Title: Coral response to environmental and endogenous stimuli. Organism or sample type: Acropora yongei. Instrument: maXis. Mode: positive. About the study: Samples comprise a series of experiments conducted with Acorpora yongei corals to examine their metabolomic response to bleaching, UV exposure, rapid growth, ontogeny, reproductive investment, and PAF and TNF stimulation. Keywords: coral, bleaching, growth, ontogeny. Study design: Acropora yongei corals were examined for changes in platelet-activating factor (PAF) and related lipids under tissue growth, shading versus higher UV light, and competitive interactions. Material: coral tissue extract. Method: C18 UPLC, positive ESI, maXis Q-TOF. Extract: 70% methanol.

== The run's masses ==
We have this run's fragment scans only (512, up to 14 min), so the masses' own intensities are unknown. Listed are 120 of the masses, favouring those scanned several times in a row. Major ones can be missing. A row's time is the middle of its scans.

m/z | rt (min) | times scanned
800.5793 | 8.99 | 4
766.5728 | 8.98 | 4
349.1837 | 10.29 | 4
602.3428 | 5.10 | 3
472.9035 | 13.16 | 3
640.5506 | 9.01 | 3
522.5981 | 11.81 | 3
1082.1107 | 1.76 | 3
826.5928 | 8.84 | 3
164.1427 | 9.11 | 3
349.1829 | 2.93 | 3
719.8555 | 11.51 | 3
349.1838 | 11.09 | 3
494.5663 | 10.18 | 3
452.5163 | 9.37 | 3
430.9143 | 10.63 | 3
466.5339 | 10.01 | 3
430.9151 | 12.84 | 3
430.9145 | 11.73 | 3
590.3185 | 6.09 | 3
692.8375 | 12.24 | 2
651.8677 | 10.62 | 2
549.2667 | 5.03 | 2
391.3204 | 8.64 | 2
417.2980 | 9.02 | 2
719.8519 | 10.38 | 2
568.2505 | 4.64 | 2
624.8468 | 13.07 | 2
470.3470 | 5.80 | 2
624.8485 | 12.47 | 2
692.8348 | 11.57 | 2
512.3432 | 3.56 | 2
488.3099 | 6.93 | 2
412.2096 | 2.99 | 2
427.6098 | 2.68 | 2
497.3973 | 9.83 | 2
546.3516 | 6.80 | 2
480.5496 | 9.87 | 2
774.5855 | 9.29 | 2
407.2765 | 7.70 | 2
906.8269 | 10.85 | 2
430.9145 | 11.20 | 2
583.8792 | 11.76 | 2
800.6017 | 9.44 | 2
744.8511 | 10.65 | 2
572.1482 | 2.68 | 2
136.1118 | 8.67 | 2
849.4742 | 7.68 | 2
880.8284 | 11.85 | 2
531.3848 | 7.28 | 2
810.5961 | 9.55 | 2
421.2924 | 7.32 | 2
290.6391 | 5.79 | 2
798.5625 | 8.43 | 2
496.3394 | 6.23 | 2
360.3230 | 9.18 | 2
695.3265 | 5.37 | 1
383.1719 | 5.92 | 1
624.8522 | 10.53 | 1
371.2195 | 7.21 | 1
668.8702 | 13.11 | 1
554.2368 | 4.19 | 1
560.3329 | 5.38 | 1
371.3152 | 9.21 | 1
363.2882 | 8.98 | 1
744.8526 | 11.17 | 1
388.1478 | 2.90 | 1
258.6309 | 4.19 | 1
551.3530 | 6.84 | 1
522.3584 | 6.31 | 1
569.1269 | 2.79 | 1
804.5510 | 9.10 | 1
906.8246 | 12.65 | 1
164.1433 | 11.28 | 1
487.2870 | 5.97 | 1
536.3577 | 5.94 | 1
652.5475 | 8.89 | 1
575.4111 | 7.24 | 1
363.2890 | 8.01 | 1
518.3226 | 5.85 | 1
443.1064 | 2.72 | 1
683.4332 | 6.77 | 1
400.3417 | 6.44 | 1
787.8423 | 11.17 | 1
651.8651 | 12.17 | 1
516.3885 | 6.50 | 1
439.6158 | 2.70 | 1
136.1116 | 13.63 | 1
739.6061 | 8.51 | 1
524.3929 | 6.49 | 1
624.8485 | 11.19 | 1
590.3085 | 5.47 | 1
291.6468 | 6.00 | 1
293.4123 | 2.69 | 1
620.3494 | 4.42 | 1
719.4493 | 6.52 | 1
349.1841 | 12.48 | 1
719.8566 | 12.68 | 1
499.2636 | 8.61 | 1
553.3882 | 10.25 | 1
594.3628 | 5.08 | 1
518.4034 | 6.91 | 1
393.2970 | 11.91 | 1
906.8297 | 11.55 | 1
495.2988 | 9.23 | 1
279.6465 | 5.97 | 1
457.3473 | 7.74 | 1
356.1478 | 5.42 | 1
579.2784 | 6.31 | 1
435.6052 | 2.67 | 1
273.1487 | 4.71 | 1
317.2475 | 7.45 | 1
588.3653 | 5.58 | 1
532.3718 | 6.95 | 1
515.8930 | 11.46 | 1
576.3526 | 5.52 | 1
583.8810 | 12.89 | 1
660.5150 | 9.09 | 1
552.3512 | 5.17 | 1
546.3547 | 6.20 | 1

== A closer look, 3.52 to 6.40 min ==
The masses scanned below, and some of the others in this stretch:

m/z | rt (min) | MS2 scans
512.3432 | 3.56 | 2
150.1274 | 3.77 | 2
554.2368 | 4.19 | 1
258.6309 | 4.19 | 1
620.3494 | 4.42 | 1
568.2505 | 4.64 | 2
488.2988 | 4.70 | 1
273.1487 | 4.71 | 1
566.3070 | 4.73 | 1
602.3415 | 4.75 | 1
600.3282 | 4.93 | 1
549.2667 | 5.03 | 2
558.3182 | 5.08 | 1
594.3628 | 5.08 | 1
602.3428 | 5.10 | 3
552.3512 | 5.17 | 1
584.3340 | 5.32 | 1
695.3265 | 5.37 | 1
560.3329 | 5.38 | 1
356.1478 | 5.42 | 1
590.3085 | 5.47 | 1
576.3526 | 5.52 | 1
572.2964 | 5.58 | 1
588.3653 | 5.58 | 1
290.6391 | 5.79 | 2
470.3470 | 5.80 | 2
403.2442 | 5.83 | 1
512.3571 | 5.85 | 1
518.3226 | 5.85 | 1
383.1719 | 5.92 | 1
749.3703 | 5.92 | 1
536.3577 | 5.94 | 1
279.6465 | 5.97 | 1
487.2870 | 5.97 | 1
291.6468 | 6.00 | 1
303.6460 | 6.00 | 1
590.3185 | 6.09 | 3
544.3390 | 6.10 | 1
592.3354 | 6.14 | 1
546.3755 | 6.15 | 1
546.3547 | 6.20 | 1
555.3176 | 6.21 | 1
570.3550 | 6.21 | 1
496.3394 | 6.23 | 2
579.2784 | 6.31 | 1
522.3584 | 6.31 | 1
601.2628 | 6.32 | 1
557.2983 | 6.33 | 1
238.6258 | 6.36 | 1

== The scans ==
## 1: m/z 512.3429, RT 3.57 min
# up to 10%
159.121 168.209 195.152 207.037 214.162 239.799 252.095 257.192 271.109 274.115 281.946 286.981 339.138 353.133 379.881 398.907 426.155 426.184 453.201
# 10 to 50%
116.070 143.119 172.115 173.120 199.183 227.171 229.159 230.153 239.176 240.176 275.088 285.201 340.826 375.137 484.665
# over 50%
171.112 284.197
Ion C25H46N5O6+, likely [M+H]+ of C25H45N5O6; structure open. A better scan would help confirm this.
Assigned peaks:
  284.197 C14H26N3O3+
  257.192 C18H25O+
  240.176 C17H22N+
  239.176 C13H23N2O2+
  230.153 C15H20NO+
  229.159 C16H21O+
  207.037 C4H7N4O6+
  199.183 C11H23N2O+
  171.112 C8H15N2O2+
  143.119 C7H15N2O+
  116.070 C5H10NO2+

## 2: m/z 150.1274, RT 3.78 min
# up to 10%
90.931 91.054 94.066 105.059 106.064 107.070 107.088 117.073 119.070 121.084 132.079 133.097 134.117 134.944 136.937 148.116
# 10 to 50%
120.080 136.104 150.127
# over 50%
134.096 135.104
Ion formula probably C10H16N+. A better scan would help confirm this.
Assigned peaks:
  150.127 precursor
  134.096 C9H12N+ (CH4 lost)
  120.080 C8H10N+ (C2H6 lost)
  91.054 C7H7+ (C3H9N lost)

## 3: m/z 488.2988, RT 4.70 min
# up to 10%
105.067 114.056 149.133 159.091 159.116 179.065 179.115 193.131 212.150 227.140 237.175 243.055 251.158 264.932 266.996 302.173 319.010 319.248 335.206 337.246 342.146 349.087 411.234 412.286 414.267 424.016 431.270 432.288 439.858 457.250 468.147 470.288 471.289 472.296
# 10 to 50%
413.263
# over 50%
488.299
[M+Na]+ of C26H43NO6; a weak lead is glycocholic acid, CC(CCC(=O)NCC(=O)O)C1CCC2C3C(O)CC4CC(O)CCC4(C)C3CC(O)C12C or something close to it. Likely class: Steroids and steroid derivatives.
Assigned peaks:
  488.299 precursor
  470.288 C26H41NNaO5+ (H2O lost)
  413.263 C24H38NaO4+ (C2H5NO2 lost)
  319.248 C17H35O5+ (C9H8NNaO lost)
  227.140 C14H20NaO+
  149.133 C11H17+
  114.056 C5H8NO2+
Ranked candidates for C26H43NO6 [M+Na]+:
  glycocholic acid, CC(CCC(=O)NCC(=O)O)C1CCC2C3C(O)CC4CC(O)CCC4(C)C3CC(O)C12C (0.07)
  CNC(=O)OC1CCC2(C)C(C1)CC(O)C1C2CC(O)C2(C)C(C(C)CCC(=O)O)CCC12 (0.05)
  CC(CCC(=O)O)C1CCC2C3C(O)CC4CC(OC(=O)CN)CCC4(C)C3CC(O)C12C (0.04)
  CC(CCC(=O)NCC(=O)O)C1CCC2C3CC(O)C4CC(O)CCC4(C)C3CC(O)C12C (0.03)
  something else (0.81)

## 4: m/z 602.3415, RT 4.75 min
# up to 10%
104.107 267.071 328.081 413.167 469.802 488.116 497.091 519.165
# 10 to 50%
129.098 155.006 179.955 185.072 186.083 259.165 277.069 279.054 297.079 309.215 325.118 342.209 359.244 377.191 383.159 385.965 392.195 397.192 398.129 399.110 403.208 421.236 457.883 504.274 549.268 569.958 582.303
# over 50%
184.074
Ion formula probably C30H53NO9P+. A better scan would help confirm this.
Assigned peaks:
  504.274 C24H43NO8P+ (C6H10O lost)
  403.208 C16H36O9P+ (C14H17N lost)
  383.159 C19H28O6P+
  359.244 C19H35O6+
  104.107 C5H14NO+

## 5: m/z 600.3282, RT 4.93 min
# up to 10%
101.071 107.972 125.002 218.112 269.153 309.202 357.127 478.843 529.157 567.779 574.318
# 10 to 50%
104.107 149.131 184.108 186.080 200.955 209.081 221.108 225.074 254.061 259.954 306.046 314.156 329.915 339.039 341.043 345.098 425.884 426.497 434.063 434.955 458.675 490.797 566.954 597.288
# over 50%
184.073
Ion formula probably C30H51NO9P+.
Assigned peaks:
  574.318 C28H49NO9P+ (C2H2 lost)
  357.127 C13H26O9P+
  314.156 C22H20NO+
  225.074 C11H13O5+
  209.081 C11H13O4+
  184.108 C6H19NO3P+
  184.073 C5H15NO4P+
  149.131 C11H17+
  104.107 C5H14NO+

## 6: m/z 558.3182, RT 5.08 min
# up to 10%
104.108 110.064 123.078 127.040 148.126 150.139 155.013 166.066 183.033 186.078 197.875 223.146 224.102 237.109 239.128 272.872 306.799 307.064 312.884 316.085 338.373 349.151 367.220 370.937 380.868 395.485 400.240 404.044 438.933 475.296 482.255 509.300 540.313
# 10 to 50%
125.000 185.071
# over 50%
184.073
Probably PC 20:4, C28H48NO8P, as [M+H]+.
Assigned peaks:
  540.313 C28H47NO7P+ (H2O lost)
  239.128 C13H19O4+
  184.073 C5H15NO4P+
  166.066 C12H8N+
  127.040 C6H7O3+
  125.000 C2H6O4P+
  104.108 C5H14NO+

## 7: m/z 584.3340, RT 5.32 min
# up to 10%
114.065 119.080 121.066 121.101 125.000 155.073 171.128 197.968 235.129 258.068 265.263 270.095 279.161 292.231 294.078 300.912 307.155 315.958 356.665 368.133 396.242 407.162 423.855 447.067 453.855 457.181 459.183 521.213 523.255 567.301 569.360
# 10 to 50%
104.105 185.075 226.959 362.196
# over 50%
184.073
Tentatively the lipid PC 22:5 (C30H50NO8P, [M+H]+).
Assigned peaks:
  567.301 C30H48O8P+ (NH3 lost)
  307.155 C17H23O5+
  294.078 C17H12NO4+
  279.161 C16H23O4+
  184.073 C5H15NO4P+
  125.000 C2H6O4P+
  121.101 C9H13+
  121.066 C8H9O+

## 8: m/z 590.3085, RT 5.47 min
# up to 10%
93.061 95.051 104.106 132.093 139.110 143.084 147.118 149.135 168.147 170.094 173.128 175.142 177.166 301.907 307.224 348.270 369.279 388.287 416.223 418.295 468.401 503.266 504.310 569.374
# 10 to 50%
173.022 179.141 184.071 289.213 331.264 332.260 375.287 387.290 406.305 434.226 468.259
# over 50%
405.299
Tentatively the lipid PS 22:3 (C28H48NO10P, [M+H]+).
Assigned peaks:
  504.310 C25H47NO7P+ (C3H2O3 lost)
  418.295 C25H40NO4+ (C3H9O6P lost)
  405.299 C25H41O4+ (C3H8NO6P lost)
  388.287 C24H38NO3+
  387.290 C25H39O3+
  375.287 C24H39O3+
  332.260 C21H34NO2+
  331.264 C22H35O2+
  307.224 C19H31O3+
  289.213 C19H29O2+
  179.141 C12H19O+
  177.166 C13H21+
  170.094 C5H17NO3P+
  147.118 C11H15+
  143.084 C11H11+
  139.110 C9H15O+
  104.106 C5H14NO+

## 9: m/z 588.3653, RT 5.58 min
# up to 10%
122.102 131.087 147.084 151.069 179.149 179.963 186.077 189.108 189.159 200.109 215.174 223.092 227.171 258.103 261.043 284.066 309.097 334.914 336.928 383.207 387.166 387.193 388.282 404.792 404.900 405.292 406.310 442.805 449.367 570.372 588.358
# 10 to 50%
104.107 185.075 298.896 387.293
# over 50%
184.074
Probably PC 22:3, C30H54NO8P, as [M+H]+.
Assigned peaks:
  449.367 C28H49O4+ (C2H6NO4P lost)
  388.282 C24H38NO3+
  387.193 C19H32O6P+
  131.087 C10H11+
  104.107 C5H14NO+

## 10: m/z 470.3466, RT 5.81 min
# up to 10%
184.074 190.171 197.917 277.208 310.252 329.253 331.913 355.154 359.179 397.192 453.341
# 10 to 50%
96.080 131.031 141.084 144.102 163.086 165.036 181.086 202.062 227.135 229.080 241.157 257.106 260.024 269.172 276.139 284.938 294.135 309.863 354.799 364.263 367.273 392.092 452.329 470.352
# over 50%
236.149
Ion formula probably C26H48NO6+.
Assigned peaks:
  470.352 precursor
  269.172 C15H25O4+
  241.157 C17H21O+
  236.149 C10H22NO5+
  181.086 C10H13O3+
  144.102 C7H14NO2+
  96.080 C6H10N+

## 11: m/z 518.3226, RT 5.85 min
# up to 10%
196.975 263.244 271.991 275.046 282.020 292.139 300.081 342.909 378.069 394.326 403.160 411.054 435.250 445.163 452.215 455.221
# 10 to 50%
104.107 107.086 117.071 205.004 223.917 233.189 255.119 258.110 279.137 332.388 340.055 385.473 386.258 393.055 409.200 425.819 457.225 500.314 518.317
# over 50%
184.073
Tentatively the lipid LPC 18:3 (C26H48NO7P, [M+H]+).
Assigned peaks:
  500.314 C26H47NO6P+ (H2O lost)
  435.250 C21H40O7P+ (C5H9N lost)
  255.119 C20H15+
  233.189 C16H25O+
  205.004 C10H6O3P+
  184.073 C5H15NO4P+
  117.071 C9H9+
  107.086 C8H11+
  104.107 C5H14NO+

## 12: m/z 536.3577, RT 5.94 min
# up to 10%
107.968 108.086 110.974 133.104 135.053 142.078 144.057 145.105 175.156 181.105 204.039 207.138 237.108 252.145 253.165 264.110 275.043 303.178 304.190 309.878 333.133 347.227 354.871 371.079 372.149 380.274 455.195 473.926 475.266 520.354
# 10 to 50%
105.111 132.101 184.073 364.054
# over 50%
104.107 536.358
[M+H]+ of C30H49NO7; a weak lead is LDGCC 20:5, CCC=CCC=CCC=CCC=CCC=CCCCC(=O)OCC(O)COC(OCC[N+](C)(C)C)C(=O)[O-] or something close to it. A better scan would help confirm this.
Assigned peaks:
  536.358 precursor
  304.190 C18H26NO3+
  303.178 C15H27O6+
  264.110 C10H18NO7+
  253.165 C11H25O6+
  252.145 C10H22NO6+
  207.138 C13H19O2+
  181.105 C7H17O5+
  132.101 C6H14NO2+
  104.107 C5H14NO+
Ranked candidates for C30H49NO7 [M+H]+:
  LDGCC 20:5, CCC=CCC=CCC=CCC=CCC=CCCCC(=O)OCC(O)COC(OCC[N+](C)(C)C)C(=O)[O-] (0.14)
  something else (0.86)

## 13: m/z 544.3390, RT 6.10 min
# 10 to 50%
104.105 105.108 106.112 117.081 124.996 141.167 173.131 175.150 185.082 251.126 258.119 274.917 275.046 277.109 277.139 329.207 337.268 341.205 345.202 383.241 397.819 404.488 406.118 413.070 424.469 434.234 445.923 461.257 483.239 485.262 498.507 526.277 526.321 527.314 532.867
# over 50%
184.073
Ion formula probably C28H51NO7P+. Likely class: Glycerophospholipids.
Assigned peaks:
  527.314 C28H48O7P+ (NH3 lost)
  485.262 C25H42O7P+ (C3H9N lost)
  434.234 C20H37NO7P+ (C8H14 lost)
  345.202 C14H34O7P+ (C14H17N lost)
  341.205 C15H34O6P+
  329.207 C14H34O6P+
  275.046 C14H12O4P+
  251.126 C14H19O4+
  185.082 C9H13O4+
  184.073 C5H15NO4P+
  173.131 C13H17+

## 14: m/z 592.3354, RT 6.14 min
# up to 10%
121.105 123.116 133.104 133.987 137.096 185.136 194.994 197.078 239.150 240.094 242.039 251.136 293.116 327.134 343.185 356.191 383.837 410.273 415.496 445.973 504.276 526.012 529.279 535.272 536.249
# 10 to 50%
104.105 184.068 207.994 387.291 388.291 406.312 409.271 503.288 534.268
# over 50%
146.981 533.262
Tentatively the lipid LPC 22:5 (C30H52NO7P, [M+Na]+).
Assigned peaks:
  533.262 C27H43NaO7P+ (C3H9N lost)
  197.078 C8H14NaO4+
  146.981 C2H5NaO4P+
  137.096 C9H13O+
  104.105 C5H14NO+

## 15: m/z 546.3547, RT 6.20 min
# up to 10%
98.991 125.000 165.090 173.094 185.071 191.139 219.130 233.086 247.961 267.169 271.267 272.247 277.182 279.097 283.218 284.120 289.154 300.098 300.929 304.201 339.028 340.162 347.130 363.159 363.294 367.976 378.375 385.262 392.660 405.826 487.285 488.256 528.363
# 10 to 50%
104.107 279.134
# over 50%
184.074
Ion C28H53NO7P+, likely [M+H]+ of C28H52NO7P; structure open. Likely class: Glycerophospholipids.
Assigned peaks:
  487.285 C25H44O7P+ (C3H9N lost)
  378.375 C25H48NO+ (C3H5O6P lost)
  363.159 C16H28O7P+ (C12H25N lost)
  304.201 C15H31NO3P+
  300.098 C13H19NO5P+
  289.154 C14H26O4P+
  279.134 C12H24O5P+
  279.097 C11H20O6P+
  173.094 C12H13O+
  165.090 C10H13O2+
  125.000 C2H6O4P+
  104.107 C5H14NO+

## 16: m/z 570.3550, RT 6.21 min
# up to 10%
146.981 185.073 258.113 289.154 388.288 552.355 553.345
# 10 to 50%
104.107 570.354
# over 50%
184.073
Appears at about the same time as scan 14, and the two masses fit one molecule, C30H52NO7P, as [M+Na]+ there and [M+H]+ here. Probably LPC 22:5, C30H52NO7P, as [M+H]+.
Assigned peaks:
  570.354 precursor
  184.073 C5H15NO4P+
  104.107 C5H14NO+

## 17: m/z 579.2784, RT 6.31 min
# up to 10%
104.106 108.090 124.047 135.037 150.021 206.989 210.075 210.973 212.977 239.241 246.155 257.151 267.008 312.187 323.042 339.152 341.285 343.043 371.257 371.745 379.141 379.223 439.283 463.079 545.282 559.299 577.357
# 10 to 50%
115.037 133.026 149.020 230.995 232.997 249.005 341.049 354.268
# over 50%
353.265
Tentatively the lipid SQMG 16:0 (C25H48O11S, [M+Na]+).
Assigned peaks:
  439.283 C23H44NaO4S+ (C2H4O7 lost)
  341.049 C9H18NaO10S+
  323.042 C9H16NaO9S+
  232.997 C4H9O9S+

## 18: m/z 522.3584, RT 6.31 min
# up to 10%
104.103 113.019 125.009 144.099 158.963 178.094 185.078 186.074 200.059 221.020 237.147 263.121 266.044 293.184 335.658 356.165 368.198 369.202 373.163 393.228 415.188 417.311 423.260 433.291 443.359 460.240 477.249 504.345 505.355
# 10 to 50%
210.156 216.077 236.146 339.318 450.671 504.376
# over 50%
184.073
Ion formula probably C26H53NO7P+.
Assigned peaks:
  504.345 C26H51NO6P+ (H2O lost)
  433.291 C26H42O3P+
  417.311 C23H46O4P+ (C3H7NO3 lost)
  369.202 C16H34O7P+ (C10H19N lost)
  236.146 C17H18N+
  221.020 C7H10O6P+
  216.077 C9H15NO3P+
  186.074 C8H12NO4+
  184.073 C5H15NO4P+

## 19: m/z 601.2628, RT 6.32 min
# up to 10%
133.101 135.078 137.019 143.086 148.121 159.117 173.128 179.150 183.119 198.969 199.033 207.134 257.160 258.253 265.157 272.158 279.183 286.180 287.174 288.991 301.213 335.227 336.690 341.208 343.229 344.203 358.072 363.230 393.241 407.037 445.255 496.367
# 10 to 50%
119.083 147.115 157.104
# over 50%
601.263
Comes out with scan 17, and together they fit one molecule, C25H48O11S, as [M+Na]+ there and [M+2Na-H]+ here. From this scan alone: Ion formula probably C30H42NaO11+.
Assigned peaks:
  601.263 precursor
  343.229 C22H31O3+
  279.183 C13H27O6+
  207.134 C11H20NaO2+
  159.117 C12H15+
  143.086 C11H11+
  137.019 C5H6NaO3+
  135.078 C7H12NaO+
  133.101 C10H13+
Ranked candidates for C30H42O11 [M+Na]+:
  C=C1C(OC(C)=O)CC(OC(C)=O)C(C)(C)C=CC(C)C(=O)C2(OC(C)=O)CC(C)C(OC(C)=O)C2C1OC(C)=O (0.10)
  something else (0.90)

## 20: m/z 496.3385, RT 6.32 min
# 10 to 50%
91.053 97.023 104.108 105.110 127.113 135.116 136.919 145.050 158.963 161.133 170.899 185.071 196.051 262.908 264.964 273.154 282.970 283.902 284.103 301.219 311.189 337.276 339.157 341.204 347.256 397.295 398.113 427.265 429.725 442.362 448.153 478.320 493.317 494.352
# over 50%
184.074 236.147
Ion formula probably C24H51NO7P+.

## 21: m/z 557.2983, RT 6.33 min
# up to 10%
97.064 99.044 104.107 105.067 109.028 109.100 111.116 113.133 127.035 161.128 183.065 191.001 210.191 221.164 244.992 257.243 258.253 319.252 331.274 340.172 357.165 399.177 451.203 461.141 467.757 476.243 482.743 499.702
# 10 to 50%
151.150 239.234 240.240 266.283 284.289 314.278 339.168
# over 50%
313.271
Elutes with scan 17, and the two masses fit one molecule, C25H48O11S, as [M+Na]+ there and [M+H]+ here. Tentatively the lipid SQMG 16:0 (C25H48O11S, [M+H]+). A better scan would help confirm this.
Assigned peaks:
  339.168 C14H27O9+
  319.252 C17H35O5+
  313.271 C19H37O3+
  239.234 C16H31O+
  191.001 C6H7O5S+
  183.065 C9H11O4+
  113.133 C8H17+
  111.116 C8H15+
  109.100 C8H13+
  109.028 C6H5O2+
  99.044 C5H7O2+
  97.064 C6H9O+

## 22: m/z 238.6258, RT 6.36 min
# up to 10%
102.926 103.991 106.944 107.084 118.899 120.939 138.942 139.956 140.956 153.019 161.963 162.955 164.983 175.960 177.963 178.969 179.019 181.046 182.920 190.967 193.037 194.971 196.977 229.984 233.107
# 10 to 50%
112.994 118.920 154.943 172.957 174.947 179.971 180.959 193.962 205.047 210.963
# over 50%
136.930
Reads as inorganic or metal-containing ion. A better scan would help confirm this.

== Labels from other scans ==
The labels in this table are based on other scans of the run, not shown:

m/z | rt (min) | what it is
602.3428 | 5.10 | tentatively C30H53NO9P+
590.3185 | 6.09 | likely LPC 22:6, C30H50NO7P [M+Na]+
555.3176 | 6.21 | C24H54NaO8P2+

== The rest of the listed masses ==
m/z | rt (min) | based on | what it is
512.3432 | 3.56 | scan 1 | probably C25H45N5O6 [M+H]+
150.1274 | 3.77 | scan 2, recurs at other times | tentatively C10H16N+ (perhaps background, or a peak's tail)
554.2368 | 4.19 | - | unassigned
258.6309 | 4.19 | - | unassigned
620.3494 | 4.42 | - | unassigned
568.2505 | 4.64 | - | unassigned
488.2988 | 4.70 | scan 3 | tentatively glycocholic acid or an isomer, C26H43NO6 [M+Na]+
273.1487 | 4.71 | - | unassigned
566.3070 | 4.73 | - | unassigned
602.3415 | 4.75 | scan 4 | tentatively C30H53NO9P+
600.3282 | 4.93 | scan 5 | tentatively C30H51NO9P+
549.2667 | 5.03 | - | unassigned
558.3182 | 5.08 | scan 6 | likely PC 20:4, C28H48NO8P [M+H]+
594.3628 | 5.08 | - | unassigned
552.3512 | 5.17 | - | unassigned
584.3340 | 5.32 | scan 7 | tentatively PC 22:5, C30H50NO8P [M+H]+
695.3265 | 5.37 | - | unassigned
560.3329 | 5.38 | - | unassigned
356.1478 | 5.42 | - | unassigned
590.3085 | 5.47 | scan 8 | tentatively PS 22:3, C28H48NO10P [M+H]+
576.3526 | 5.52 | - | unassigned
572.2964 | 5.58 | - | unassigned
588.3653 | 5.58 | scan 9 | likely PC 22:3, C30H54NO8P [M+H]+
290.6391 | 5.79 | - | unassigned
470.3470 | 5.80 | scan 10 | tentatively C26H48NO6+
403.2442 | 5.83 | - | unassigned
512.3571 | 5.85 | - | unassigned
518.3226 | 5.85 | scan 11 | tentatively LPC 18:3, C26H48NO7P [M+H]+
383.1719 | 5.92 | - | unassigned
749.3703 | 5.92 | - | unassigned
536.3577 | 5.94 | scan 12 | tentatively LDGCC 20:5 or an isomer, C30H49NO7 [M+H]+
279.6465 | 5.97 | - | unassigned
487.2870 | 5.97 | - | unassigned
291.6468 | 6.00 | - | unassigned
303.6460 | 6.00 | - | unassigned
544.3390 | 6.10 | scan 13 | tentatively C28H51NO7P+
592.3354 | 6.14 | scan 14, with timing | probably [M+Na]+ of the molecule that gives 570.3550 (likely LPC 22:5)
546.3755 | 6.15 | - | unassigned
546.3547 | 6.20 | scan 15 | probably C28H52NO7P [M+H]+
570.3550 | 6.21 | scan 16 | likely LPC 22:5, C30H52NO7P [M+H]+
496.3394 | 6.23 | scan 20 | tentatively C24H51NO7P+
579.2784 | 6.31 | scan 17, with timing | probably [M+Na]+ of the molecule that gives 557.2983 (tentatively SQMG 16:0)
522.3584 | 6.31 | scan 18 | tentatively C26H53NO7P+
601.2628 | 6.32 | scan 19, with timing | tentatively C30H42NaO11+, though it may just be [M+2Na-H]+ of the molecule that gives 557.2983 (tentatively SQMG 16:0)
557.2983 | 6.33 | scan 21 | tentatively SQMG 16:0, C25H48O11S [M+H]+
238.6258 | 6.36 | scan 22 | probably an inorganic or metal-containing ion

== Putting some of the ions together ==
- At 6.21 min, 2 masses probably come from one molecule, likely LPC 22:5 (C30H52NO7P): 570.3550 [M+H]+ and 592.3354 [M+Na]+.
- At 6.33 min, 2 masses probably come from one molecule, tentatively SQMG 16:0 (C25H48O11S): 557.2983 [M+H]+ and 579.2784 [M+Na]+.